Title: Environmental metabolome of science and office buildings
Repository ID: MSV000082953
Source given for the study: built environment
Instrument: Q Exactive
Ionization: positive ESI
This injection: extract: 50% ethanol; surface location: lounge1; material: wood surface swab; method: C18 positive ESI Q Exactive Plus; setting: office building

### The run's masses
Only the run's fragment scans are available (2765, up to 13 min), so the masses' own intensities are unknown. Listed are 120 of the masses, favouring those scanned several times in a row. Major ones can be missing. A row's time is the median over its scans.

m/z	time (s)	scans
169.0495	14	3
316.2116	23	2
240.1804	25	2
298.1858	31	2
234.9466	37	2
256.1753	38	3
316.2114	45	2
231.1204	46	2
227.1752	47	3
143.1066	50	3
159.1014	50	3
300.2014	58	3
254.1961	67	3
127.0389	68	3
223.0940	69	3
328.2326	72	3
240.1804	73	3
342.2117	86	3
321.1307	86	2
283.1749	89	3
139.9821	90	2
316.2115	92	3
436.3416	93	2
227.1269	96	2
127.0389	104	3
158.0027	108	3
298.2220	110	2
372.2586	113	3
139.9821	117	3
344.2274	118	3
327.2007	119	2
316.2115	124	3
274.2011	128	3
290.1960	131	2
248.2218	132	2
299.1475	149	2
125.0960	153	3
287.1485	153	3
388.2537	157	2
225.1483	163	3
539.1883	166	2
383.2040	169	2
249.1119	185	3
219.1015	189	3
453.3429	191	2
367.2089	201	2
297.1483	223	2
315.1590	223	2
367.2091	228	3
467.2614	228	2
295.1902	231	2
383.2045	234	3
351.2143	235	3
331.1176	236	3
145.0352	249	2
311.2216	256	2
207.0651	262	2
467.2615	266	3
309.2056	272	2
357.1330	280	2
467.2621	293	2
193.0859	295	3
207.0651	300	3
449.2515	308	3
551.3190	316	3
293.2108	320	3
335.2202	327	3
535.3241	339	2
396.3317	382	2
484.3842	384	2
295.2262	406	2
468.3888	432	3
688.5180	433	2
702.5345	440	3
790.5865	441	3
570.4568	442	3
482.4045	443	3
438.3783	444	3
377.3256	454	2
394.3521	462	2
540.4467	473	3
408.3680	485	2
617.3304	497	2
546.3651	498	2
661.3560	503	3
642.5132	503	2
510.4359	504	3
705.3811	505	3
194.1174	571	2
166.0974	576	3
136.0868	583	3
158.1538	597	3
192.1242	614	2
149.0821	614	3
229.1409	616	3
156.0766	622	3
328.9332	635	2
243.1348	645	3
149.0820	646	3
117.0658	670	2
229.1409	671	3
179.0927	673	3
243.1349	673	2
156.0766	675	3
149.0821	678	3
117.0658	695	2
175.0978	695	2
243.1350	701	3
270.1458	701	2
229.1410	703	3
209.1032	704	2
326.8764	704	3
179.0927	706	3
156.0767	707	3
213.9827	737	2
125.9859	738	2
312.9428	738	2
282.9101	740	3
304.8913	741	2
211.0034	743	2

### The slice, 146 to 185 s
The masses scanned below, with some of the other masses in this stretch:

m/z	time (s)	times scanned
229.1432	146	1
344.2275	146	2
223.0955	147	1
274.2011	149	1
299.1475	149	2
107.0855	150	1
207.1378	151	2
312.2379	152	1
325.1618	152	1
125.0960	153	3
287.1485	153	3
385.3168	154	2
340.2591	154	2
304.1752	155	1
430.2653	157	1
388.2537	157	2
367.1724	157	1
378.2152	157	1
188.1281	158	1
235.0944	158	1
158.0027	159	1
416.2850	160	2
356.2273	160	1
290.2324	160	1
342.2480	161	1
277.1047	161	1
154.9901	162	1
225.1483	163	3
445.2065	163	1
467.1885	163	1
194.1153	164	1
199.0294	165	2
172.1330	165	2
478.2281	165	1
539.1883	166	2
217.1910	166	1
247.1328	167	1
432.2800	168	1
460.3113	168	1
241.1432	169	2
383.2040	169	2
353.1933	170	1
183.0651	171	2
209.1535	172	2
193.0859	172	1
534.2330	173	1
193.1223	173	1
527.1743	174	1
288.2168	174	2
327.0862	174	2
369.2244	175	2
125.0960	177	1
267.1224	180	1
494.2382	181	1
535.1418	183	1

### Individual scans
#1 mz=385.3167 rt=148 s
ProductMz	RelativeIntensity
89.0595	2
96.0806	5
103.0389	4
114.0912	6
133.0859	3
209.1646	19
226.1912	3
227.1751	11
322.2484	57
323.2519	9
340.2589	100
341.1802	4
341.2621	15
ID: Mass differences fit C2H7N to 340.2589. Candidate ion formulas, none certain: C20H41N4O3+, score 0.69. Top candidate: [M+H]+ of C20H40N4O3. Assuming C20H41N4O3+: fragment formulas: 340.2589 C18H34N3O3+, 322.2484 C18H32N3O2+, 227.1751 C12H23N2O2+, 209.1646 C12H21N2O+, 114.0912 C6H12NO+, 96.0806 C6H10N+. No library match.

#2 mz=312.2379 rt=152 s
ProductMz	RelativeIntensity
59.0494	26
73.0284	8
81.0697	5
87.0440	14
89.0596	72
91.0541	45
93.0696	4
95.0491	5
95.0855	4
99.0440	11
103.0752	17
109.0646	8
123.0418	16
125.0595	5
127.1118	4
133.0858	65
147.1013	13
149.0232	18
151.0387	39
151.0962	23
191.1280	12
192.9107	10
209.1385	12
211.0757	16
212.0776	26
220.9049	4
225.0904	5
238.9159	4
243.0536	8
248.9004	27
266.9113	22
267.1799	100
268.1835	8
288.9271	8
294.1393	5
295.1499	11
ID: Ion formula probably C14H34NO6+.
Peak assignments:
- 59.0494 C3H7O+
- 73.0284 C3H5O2+
- 81.0697 C6H9+
- 87.0440 C4H7O2+
- 89.0596 C4H9O2+
- 91.0541 C7H7+
- 93.0696 C7H9+
- 95.0491 C6H7O+
- 99.0440 C5H7O2+
- 103.0752 C5H11O2+
- 109.0646 C7H9O+
- 125.0595 C7H9O2+
- 133.0858 C6H13O3+
- 147.1013 C7H15O3+
- 151.0962 C6H15O4+
- 209.1385 C9H21O5+
- 267.1799 C12H27O6+ loss of C2H7N

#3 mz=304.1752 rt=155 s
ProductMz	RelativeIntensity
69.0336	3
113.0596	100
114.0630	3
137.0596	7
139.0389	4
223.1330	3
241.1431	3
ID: [M+NH4]+ of C14H22O6; best candidate, uncertain: C=C(C)C(=O)OCCOCCOCCOC(=O)C(=C)C.
Peak assignments:
- 113.0596 C6H9O2+
- 137.0596 C8H9O2+
Candidates for C14H22O6 [M+NH4]+, with the chance of each:
- C=C(C)C(=O)OCCOCCOCCOC(=O)C(=C)C: 0.67
- 9,10-dihydro-(6R,11R,12R,14R)-colletodiol, CC1CC(O)C(O)CCC(=O)OC(C)CC=CC(=O)O1: 0.03
- 8-[2-(2-methylprop-2-enoyloxy)ethoxy]-8-oxooctanoic acid, C=C(C)C(=O)OCCOC(=O)CCCCCCC(=O)O: 0.03
- other: 0.27

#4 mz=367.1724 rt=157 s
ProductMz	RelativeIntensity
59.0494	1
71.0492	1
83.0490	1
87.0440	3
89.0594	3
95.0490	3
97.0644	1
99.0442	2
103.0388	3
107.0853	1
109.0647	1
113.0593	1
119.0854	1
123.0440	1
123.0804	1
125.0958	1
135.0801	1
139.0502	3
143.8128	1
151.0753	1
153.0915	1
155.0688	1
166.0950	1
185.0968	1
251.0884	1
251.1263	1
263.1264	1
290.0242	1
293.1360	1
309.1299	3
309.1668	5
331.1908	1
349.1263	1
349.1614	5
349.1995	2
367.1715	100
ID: Ion C17H28NaO7+, likely [M+Na]+ of C17H28O7; structure open.
Peak assignments:
- 59.0494 C3H7O+
- 71.0492 C4H7O+
- 83.0490 C5H7O+
- 87.0440 C4H7O2+
- 89.0594 C4H9O2+
- 95.0490 C6H7O+
- 97.0644 C6H9O+
- 99.0442 C5H7O2+
- 103.0388 C4H7O3+
- 107.0853 C8H11+
- 109.0647 C7H9O+
- 113.0593 C6H9O2+
- 119.0854 C9H11+
- 123.0440 C7H7O2+
- 123.0804 C8H11O+
- 125.0958 C8H13O+
- 135.0801 C9H11O+
- 151.0753 C9H11O2+
- 153.0915 C9H13O2+
- 185.0968 C13H13O+
- 251.0884 C11H16NaO5+
- 293.1360 C14H22NaO5+ loss of C3H6O2
- 309.1299 C14H22NaO6+ loss of C3H6O
- 309.1668 C15H26NaO5+ loss of C2H2O2
- 349.1614 C17H26NaO6+ loss of H2O
- 367.1715 C17H28NaO7+ precursor
Candidates for C17H28O7 [M+Na]+, with the chance of each:
- Monic acid A, CC(=CC(=O)O)CC1OCC(CC2OC2C(C)C(C)O)C(O)C1O: 0.11
- other: 0.89

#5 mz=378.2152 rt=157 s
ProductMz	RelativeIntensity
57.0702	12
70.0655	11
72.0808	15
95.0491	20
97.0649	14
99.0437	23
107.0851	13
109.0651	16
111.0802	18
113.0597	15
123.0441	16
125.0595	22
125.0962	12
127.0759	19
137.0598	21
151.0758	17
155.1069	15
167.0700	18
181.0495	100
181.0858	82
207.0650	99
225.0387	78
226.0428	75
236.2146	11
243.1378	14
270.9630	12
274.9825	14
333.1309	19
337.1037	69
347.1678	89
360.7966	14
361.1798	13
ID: [M+K]+ of C18H33N3O3; best candidate, uncertain: O=C1CCCCCNC(=O)CCCCCNC(=O)CCCCCN1. This ion alone may not settle the call.
Peak assignments:
- 57.0702 C4H9+
- 70.0655 C4H8N+
- 72.0808 C4H10N+
- 95.0491 C6H7O+
- 97.0649 C6H9O+
- 99.0437 C5H7O2+
- 107.0851 C8H11+
- 109.0651 C7H9O+
- 111.0802 C7H11O+
- 113.0597 C6H9O2+
- 123.0441 C7H7O2+
- 125.0595 C7H9O2+
- 125.0962 C8H13O+
- 127.0759 C7H11O2+
- 137.0598 C8H9O2+
- 151.0758 C9H11O2+
- 155.1069 C9H15O2+
- 167.0700 C9H11O3+
- 181.0858 C10H13O3+
- 243.1378 C14H22KN+•

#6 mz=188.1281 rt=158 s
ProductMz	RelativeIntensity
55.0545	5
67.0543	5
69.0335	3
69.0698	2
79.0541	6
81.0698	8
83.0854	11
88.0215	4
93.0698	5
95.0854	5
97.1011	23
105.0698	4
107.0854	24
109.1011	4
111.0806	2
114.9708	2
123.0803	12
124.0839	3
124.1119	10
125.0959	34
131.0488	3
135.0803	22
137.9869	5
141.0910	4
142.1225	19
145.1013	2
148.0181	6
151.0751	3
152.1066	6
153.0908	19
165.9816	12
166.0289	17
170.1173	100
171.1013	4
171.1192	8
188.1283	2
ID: [M+H]+ of C9H17NO3; best candidate, uncertain: 9-amino-9-oxononanoic acid, NC(=O)CCCCCCCC(=O)O. Class: Fatty Acyls.
Peak assignments:
- 55.0545 C4H7+
- 67.0543 C5H7+
- 79.0541 C6H7+
- 81.0698 C6H9+
- 83.0854 C6H11+
- 93.0698 C7H9+
- 95.0854 C7H11+ loss of C2H7NO3
- 97.1011 C7H13+ loss of C2H5NO3
- 107.0854 C8H11+
- 123.0803 C8H11O+
- 124.1119 C8H14N+ loss of CH2O2 + H2O
- 125.0959 C8H13O+ loss of CH5NO2
- 135.0803 C9H11O+ loss of 2 H2O + NH3
- 142.1225 C8H16NO+ loss of CH2O2
- 152.1066 C9H14NO+ loss of 2 H2O
- 153.0908 C9H13O2+ loss of H2O + NH3
- 170.1173 C9H16NO2+ loss of H2O
- 171.1013 C9H15O3+ loss of NH3
- 188.1283 C9H18NO3+ precursor
Candidates for C9H17NO3 [M+H]+, with the chance of each:
- 9-amino-9-oxononanoic acid, NC(=O)CCCCCCCC(=O)O: 0.50
- 8-amino-7-oxononanoic acid, CC(N)C(=O)CCCCCC(=O)O: 0.07
- 8-amino-2-methyl-8-oxooctanoic acid, CC(CCCCCC(N)=O)C(=O)O: 0.05
- other: 0.38

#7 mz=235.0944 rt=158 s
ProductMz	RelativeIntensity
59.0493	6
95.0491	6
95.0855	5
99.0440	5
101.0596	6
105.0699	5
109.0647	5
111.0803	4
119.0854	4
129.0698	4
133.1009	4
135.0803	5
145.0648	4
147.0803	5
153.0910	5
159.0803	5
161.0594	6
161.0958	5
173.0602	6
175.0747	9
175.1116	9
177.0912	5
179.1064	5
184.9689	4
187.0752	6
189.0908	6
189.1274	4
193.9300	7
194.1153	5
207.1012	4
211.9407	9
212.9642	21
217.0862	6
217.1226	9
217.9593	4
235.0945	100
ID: Ion formula C11H16NaO4+; adduct and structure open. This ion alone may not settle the call.
Peak assignments:
- 59.0493 C3H7O+
- 95.0491 C6H7O+
- 95.0855 C7H11+
- 99.0440 C5H7O2+
- 101.0596 C5H9O2+
- 105.0699 C8H9+
- 109.0647 C7H9O+
- 111.0803 C7H11O+
- 119.0854 C9H11+
- 129.0698 C10H9+
- 133.1009 C10H13+
- 135.0803 C9H11O+
- 145.0648 C10H9O+
- 147.0803 C10H11O+
- 153.0910 C9H13O2+ loss of C2H3NaO2
- 159.0803 C11H11O+
- 161.0594 C10H9O2+
- 161.0958 C11H13O+
- 175.0747 C11H11O2+
- 177.0912 C11H13O2+
- 235.0945 C11H16NaO4+ precursor

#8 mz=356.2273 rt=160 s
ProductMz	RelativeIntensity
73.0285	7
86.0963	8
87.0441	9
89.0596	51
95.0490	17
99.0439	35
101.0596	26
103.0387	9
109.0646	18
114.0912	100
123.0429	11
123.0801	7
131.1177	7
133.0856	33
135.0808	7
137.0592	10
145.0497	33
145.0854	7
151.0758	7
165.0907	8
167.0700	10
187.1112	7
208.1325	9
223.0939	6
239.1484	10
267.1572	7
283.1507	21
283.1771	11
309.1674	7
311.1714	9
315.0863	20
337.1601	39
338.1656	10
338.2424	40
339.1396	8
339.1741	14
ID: Ion formula probably C15H34NO8+. A better scan would help confirm this.
Peak assignments:
- 73.0285 C3H5O2+
- 87.0441 C4H7O2+
- 89.0596 C4H9O2+
- 95.0490 C6H7O+
- 99.0439 C5H7O2+
- 101.0596 C5H9O2+
- 103.0387 C4H7O3+
- 109.0646 C7H9O+
- 123.0801 C8H11O+
- 133.0856 C6H13O3+
- 135.0808 C9H11O+
- 137.0592 C8H9O2+
- 145.0497 C6H9O4+
- 145.0854 C7H13O3+
- 151.0758 C9H11O2+
- 165.0907 C10H13O2+
- 167.0700 C9H11O3+
- 187.1112 C13H15O+
- 208.1325 C12H18NO2+
- 239.1484 C10H23O6+
- 283.1771 C15H25NO4+•

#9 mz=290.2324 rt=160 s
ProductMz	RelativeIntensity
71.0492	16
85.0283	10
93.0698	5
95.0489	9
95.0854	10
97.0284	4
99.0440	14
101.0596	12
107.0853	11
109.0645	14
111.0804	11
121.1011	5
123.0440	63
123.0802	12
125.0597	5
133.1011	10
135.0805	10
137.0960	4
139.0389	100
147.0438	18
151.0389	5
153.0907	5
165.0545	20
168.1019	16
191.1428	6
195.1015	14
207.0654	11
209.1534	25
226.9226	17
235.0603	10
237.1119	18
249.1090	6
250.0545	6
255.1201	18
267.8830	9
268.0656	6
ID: Small ions: 101.0596 C5H9O2+, 85.0283 C4H5O2+, 71.0492 C4H7O+. No confident formula. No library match.

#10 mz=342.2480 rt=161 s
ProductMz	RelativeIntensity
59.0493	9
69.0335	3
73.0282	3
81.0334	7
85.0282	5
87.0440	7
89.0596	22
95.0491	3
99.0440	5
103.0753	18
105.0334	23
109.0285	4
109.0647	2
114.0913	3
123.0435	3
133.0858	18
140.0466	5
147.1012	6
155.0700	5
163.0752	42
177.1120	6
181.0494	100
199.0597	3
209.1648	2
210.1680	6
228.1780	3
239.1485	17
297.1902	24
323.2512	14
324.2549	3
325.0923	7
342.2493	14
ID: Ion C15H36NO7+, likely [M+NH4]+ of C15H32O7; structure open.
Peak assignments:
- 59.0493 C3H7O+
- 81.0334 C5H5O+
- 85.0282 C4H5O2+
- 87.0440 C4H7O2+
- 89.0596 C4H9O2+
- 99.0440 C5H7O2+
- 103.0753 C5H11O2+
- 105.0334 C7H5O+
- 133.0858 C6H13O3+
- 147.1012 C7H15O3+
- 155.0700 C8H11O3+
- 163.0752 C10H11O2+
- 177.1120 C8H17O4+
- 239.1485 C10H23O6+
- 297.1902 C13H29O7+ loss of C2H7N
- 342.2493 C15H36NO7+ precursor

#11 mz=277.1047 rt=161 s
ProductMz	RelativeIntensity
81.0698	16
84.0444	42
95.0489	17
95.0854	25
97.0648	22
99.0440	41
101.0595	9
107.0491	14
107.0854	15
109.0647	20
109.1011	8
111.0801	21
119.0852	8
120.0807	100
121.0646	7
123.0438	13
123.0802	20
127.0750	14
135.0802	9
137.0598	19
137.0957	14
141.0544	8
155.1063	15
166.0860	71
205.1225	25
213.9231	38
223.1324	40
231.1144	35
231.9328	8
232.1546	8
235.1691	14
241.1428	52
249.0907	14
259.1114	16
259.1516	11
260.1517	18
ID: Small ions: 155.1063 C9H15O2+, 141.0544 C7H9O3+, 137.0957 C9H13O+, 137.0598 C8H9O2+, 135.0802 C9H11O+, 127.0750 C7H11O2+, 123.0802 C8H11O+, 123.0438 C7H7O2+, 121.0646 C8H9O+, 120.0807 C8H10N+, 119.0852 C9H11+, 111.0801 C7H11O+, 109.1011 C8H13+, 109.0647 C7H9O+, 107.0854 C8H11+, 107.0491 C7H7O+, 101.0595 C5H9O2+, 99.0440 C5H7O2+, 97.0648 C6H9O+, 95.0854 C7H11+, 95.0489 C6H7O+, 84.0444 C4H6NO+, 81.0698 C6H9+. Commonly read as 120.0807 (phenylalanine immonium), 84.0444 (glutamate or glutamine fragment), though other structures fit. No confident formula. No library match.

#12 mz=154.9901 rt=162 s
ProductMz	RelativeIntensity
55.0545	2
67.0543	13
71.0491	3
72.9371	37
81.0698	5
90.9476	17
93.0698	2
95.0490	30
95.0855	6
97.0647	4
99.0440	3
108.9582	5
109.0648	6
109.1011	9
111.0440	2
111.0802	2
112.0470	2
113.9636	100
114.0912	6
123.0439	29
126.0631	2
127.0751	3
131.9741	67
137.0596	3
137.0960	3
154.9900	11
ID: Probably not a sample metabolite as such: iron adduct ion, FeC4H7N2O+.

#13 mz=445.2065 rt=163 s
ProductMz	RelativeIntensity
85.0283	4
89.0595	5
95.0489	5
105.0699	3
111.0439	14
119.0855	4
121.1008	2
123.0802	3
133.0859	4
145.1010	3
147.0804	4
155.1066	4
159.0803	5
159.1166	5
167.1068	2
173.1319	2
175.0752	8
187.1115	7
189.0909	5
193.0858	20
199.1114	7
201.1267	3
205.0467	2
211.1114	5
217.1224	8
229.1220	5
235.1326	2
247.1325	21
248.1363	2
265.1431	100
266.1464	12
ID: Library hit: C1(OC2OC(CO)C(O)C(O)C2O)CC2(C)COC(C)(C1)C2(O)C=CC(C)=CC(=O)O; C21H32O10; [M+H]+. Stereochemistry is not determined. (Lipids and lipid-like molecules > Prenol lipids).
Peak assignments:
- 85.0283 C4H5O2+
- 95.0489 C6H7O+
- 105.0699 C8H9+
- 111.0439 C6H7O2+
- 119.0855 C9H11+
- 121.1008 C9H13+
- 123.0802 C8H11O+
- 145.1010 C11H13+
- 147.0804 C10H11O+
- 159.0803 C11H11O+
- 159.1166 C12H15+
- 173.1319 C13H17+
- 175.0752 C11H11O2+
- 187.1115 C13H15O+
- 189.0909 C12H13O2+
- 193.0858 C11H13O3+
- 199.1114 C14H15O+
- 201.1267 C14H17O+
- 211.1114 C15H15O+
- 217.1224 C14H17O2+
- 229.1220 C15H17O2+
- 247.1325 C15H19O3+
- 265.1431 C15H21O4+

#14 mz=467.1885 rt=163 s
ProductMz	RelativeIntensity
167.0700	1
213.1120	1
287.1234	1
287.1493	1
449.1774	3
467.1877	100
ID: Comes out with scan 13, and the two masses fit one molecule, C21H32O10, as [M+H]+ there and [M+Na]+ here. The ion is then C21H32NaO10+.
Peak assignments:
- 167.0700 C9H11O3+
- 213.1120 C11H17O4+
- 287.1493 C14H23O6+
- 449.1774 C21H30NaO9+ loss of H2O
- 467.1877 C21H32NaO10+ precursor

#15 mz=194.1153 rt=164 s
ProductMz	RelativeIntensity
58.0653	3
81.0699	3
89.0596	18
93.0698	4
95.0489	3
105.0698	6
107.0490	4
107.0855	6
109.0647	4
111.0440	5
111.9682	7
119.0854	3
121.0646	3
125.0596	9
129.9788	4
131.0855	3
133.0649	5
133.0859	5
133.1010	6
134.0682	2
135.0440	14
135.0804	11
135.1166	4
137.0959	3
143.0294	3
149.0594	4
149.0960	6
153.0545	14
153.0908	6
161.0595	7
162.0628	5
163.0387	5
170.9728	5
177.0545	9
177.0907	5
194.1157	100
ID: Ion formula probably C9H17NNaO2+. This ion alone may not settle the call.

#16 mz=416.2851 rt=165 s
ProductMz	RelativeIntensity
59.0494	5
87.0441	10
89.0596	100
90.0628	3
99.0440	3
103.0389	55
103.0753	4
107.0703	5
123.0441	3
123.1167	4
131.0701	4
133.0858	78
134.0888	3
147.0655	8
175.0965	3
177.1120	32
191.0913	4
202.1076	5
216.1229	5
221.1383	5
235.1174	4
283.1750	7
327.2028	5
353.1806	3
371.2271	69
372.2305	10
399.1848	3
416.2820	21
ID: Ion C18H42NO9+, likely [M+NH4]+ of C18H38O9; structure open. Class: Organooxygen compounds.
Peak assignments:
- 59.0494 C3H7O+
- 87.0441 C4H7O2+
- 89.0596 C4H9O2+
- 103.0389 C4H7O3+
- 103.0753 C5H11O2+
- 107.0703 C4H11O3+
- 131.0701 C6H11O3+
- 133.0858 C6H13O3+
- 147.0655 C6H11O4+
- 177.1120 C8H17O4+
- 202.1076 C9H16NO4+
- 216.1229 C10H18NO4+
- 221.1383 C10H21O5+
- 283.1750 C12H27O7+
- 371.2271 C16H35O9+ loss of C2H7N
- 416.2820 C18H42NO9+ precursor

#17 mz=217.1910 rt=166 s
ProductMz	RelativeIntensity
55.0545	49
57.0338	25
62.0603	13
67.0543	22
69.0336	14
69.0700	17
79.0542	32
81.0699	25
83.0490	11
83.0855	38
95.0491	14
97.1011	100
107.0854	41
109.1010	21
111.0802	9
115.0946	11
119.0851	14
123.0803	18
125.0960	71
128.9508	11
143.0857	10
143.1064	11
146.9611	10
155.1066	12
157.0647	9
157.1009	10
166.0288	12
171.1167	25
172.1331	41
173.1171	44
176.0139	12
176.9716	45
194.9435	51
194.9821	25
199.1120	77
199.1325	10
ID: Mass differences fit C2H7N to 172.1331. Small ions: 172.1331 C9H18NO2+, 143.1064 C8H15O2+, 109.1010 C8H13+, 97.1011 C7H13+, 83.0855 C6H11+, 81.0699 C6H9+, 69.0700 C5H9+, 67.0543 C5H7+, 62.0603 C2H8NO+, 57.0338 C3H5O+, 55.0545 C4H7+. No confident formula. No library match.

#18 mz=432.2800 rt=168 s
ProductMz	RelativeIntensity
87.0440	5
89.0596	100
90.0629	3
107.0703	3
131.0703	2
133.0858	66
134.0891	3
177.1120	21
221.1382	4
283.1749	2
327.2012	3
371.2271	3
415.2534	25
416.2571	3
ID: [M+NH4]+ of C18H38O10, probably Nonaethylene glycol, OCCOCCOCCOCCOCCOCCOCCOCCOCCO. Class: Organooxygen compounds.
Peak assignments:
- 87.0440 C4H7O2+
- 89.0596 C4H9O2+ from *CCOCCO
- 133.0858 C6H13O3+ from *CCOCCOCCO
- 177.1120 C8H17O4+ from *CCOCCOCCOCCO
- 415.2534 C18H39O10+ loss of NH3
Candidates for C18H38O10 [M+NH4]+, with the chance of each:
- Nonaethylene glycol, OCCOCCOCCOCCOCCOCCOCCOCCOCCO: 0.88
- other: 0.12

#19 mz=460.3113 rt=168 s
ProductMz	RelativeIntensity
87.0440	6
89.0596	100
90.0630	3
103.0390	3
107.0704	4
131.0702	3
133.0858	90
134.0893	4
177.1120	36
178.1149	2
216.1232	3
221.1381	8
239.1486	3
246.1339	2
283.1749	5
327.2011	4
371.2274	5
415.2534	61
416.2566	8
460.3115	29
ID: [M+NH4]+ of C20H42O10; best candidate, uncertain: PEG-10EO, CCOCCOCCOCCOCCOCCOCCOCCOCCOCCO. Class: Organooxygen compounds.
Peak assignments:
- 87.0440 C4H7O2+
- 89.0596 C4H9O2+
- 133.0858 C6H13O3+
- 177.1120 C8H17O4+
- 221.1381 C10H21O5+
- 283.1749 C12H27O7+
- 327.2011 C14H31O8+
- 371.2274 C16H35O9+ loss of C4H11NO
- 415.2534 C18H39O10+ loss of C2H7N
- 460.3115 C20H46NO10+ precursor
Candidates for C20H42O10 [M+NH4]+, with the chance of each:
- PEG-10EO, CCOCCOCCOCCOCCOCCOCCOCCOCCOCCO: 0.55
- other: 0.45

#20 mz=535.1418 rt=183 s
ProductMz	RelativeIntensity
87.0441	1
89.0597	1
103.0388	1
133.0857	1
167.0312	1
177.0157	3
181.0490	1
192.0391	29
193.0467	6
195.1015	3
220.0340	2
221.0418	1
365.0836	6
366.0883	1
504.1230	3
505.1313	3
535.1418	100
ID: Ion C23H28NaO13+, likely [M+Na]+ of C23H28O13; structure open. Class: Tannins.
Peak assignments:
- 89.0597 C4H9O2+
- 177.0157 C7H6NaO4+
- 192.0391 C8H9NaO4+•
- 193.0467 C8H10NaO4+
- 195.1015 C11H15O3+
- 221.0418 C9H10NaO5+
- 365.0836 C15H18NaO9+
- 504.1230 C22H25NaO12+•
- 505.1313 C22H26NaO12+ loss of CH2O
- 535.1418 C23H28NaO13+ precursor
Candidates for C23H28O13 [M+Na]+, with the chance of each:
- COc1cc(OC2OC(COC(=O)c3cc(OC)c(O)c(OC)c3)C(O)C(O)C2O)cc(OC)c1O (in silico): 0.15
- COc1cc(C(=O)OCC2OC(Oc3c(OC)cc(O)cc3OC)C(O)C(O)C2O)cc(OC)c1O: 0.13
- COc1cc(C(=O)OCC2OC(Oc3cc(O)c(OC)c(OC)c3)C(O)C(O)C2O)cc(OC)c1O: 0.09
- other: 0.63

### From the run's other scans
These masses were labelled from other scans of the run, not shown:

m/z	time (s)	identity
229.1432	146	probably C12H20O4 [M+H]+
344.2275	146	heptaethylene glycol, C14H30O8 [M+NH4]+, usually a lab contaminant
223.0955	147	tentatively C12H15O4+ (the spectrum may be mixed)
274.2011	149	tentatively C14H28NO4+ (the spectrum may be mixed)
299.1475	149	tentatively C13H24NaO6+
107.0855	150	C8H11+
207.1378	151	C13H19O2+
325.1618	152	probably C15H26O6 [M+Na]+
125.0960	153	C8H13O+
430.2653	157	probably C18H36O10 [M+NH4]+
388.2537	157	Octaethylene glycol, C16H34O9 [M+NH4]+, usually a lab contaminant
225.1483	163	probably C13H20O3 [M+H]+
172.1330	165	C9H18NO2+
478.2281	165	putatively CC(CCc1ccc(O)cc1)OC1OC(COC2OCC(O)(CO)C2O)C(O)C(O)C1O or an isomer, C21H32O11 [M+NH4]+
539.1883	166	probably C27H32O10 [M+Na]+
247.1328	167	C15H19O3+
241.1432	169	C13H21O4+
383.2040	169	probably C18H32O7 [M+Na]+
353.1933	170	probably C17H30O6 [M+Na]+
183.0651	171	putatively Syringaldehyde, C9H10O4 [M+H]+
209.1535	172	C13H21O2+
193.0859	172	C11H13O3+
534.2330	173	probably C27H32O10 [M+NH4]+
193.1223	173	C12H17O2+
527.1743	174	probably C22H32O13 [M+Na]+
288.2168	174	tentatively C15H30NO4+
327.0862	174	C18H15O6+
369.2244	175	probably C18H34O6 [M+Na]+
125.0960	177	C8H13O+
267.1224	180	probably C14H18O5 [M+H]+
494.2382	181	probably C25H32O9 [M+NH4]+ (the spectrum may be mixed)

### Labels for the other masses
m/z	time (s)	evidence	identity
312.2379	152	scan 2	tentatively C14H34NO6+
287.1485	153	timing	probably [M+H]+ of the molecule that gives 304.1752 (tentatively C=C(C)C(=O)OCCOCCOCCOC(=O)C(=C)C), usually a lab contaminant
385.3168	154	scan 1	not assigned
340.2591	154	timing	probably [M+H]+ of the molecule that gives 378.2152 (tentatively O=C1CCCCCNC(=O)CCCCCNC(=O)CCCCCN1), usually a lab contaminant
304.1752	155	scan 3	tentatively C=C(C)C(=O)OCCOCCOCCOC(=O)C(=C)C, C14H22O6 [M+NH4]+, usually a lab contaminant
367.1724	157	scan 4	probably C17H28O7 [M+Na]+
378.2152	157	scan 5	tentatively O=C1CCCCCNC(=O)CCCCCNC(=O)CCCCCN1, C18H33N3O3 [M+K]+, usually a lab contaminant
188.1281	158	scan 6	tentatively 9-amino-9-oxononanoic acid, C9H17NO3 [M+H]+
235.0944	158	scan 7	probably C11H16NaO4+
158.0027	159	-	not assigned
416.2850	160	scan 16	probably C18H38O9 [M+NH4]+, in a PEG-type series, so probably a contaminant
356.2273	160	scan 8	tentatively C15H34NO8+
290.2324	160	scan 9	not assigned
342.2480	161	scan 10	probably C15H32O7 [M+NH4]+
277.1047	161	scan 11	not assigned
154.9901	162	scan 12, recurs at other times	probably an iron adduct ion (perhaps background, or a peak's tail)
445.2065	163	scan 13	putatively CC(C=CC1(O)C2(C)COC1(C)CC(OC1OC(CO)C(O)C(O)C1O)C2)=CC(=O)O or an isomer, C21H32O10 [M+H]+
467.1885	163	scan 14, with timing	probably [M+Na]+ of the molecule that gives 445.2065 (C21H32O10)
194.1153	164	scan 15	tentatively C9H17NNaO2+
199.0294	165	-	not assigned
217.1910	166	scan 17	not assigned
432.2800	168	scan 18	likely Nonaethylene glycol, C18H38O10 [M+NH4]+, usually a lab contaminant
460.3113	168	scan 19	tentatively PEG-10EO, C20H42O10 [M+NH4]+, usually a lab contaminant
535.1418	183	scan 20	probably C23H28O13 [M+Na]+

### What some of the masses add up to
- At 155 s, 2 masses probably come from one molecule, tentatively C=C(C)C(=O)OCCOCCOCCOC(=O)C(=C)C (C14H22O6), usually a lab contaminant: 304.1752 [M+NH4]+ and 287.1485 [M+H]+.
- At 157 s, 2 masses probably come from one molecule, tentatively O=C1CCCCCNC(=O)CCCCCNC(=O)CCCCCN1 (C18H33N3O3), usually a lab contaminant: 378.2152 [M+K]+ and 340.2591 [M+H]+.
- At 163 s, 2 masses probably come from one molecule, putatively CC(C=CC1(O)C2(C)COC1(C)CC(OC1OC(CO)C(O)C(O)C1O)C2)=CC(=O)O or an isomer (C21H32O10): 445.2065 [M+H]+ and 467.1885 [M+Na]+.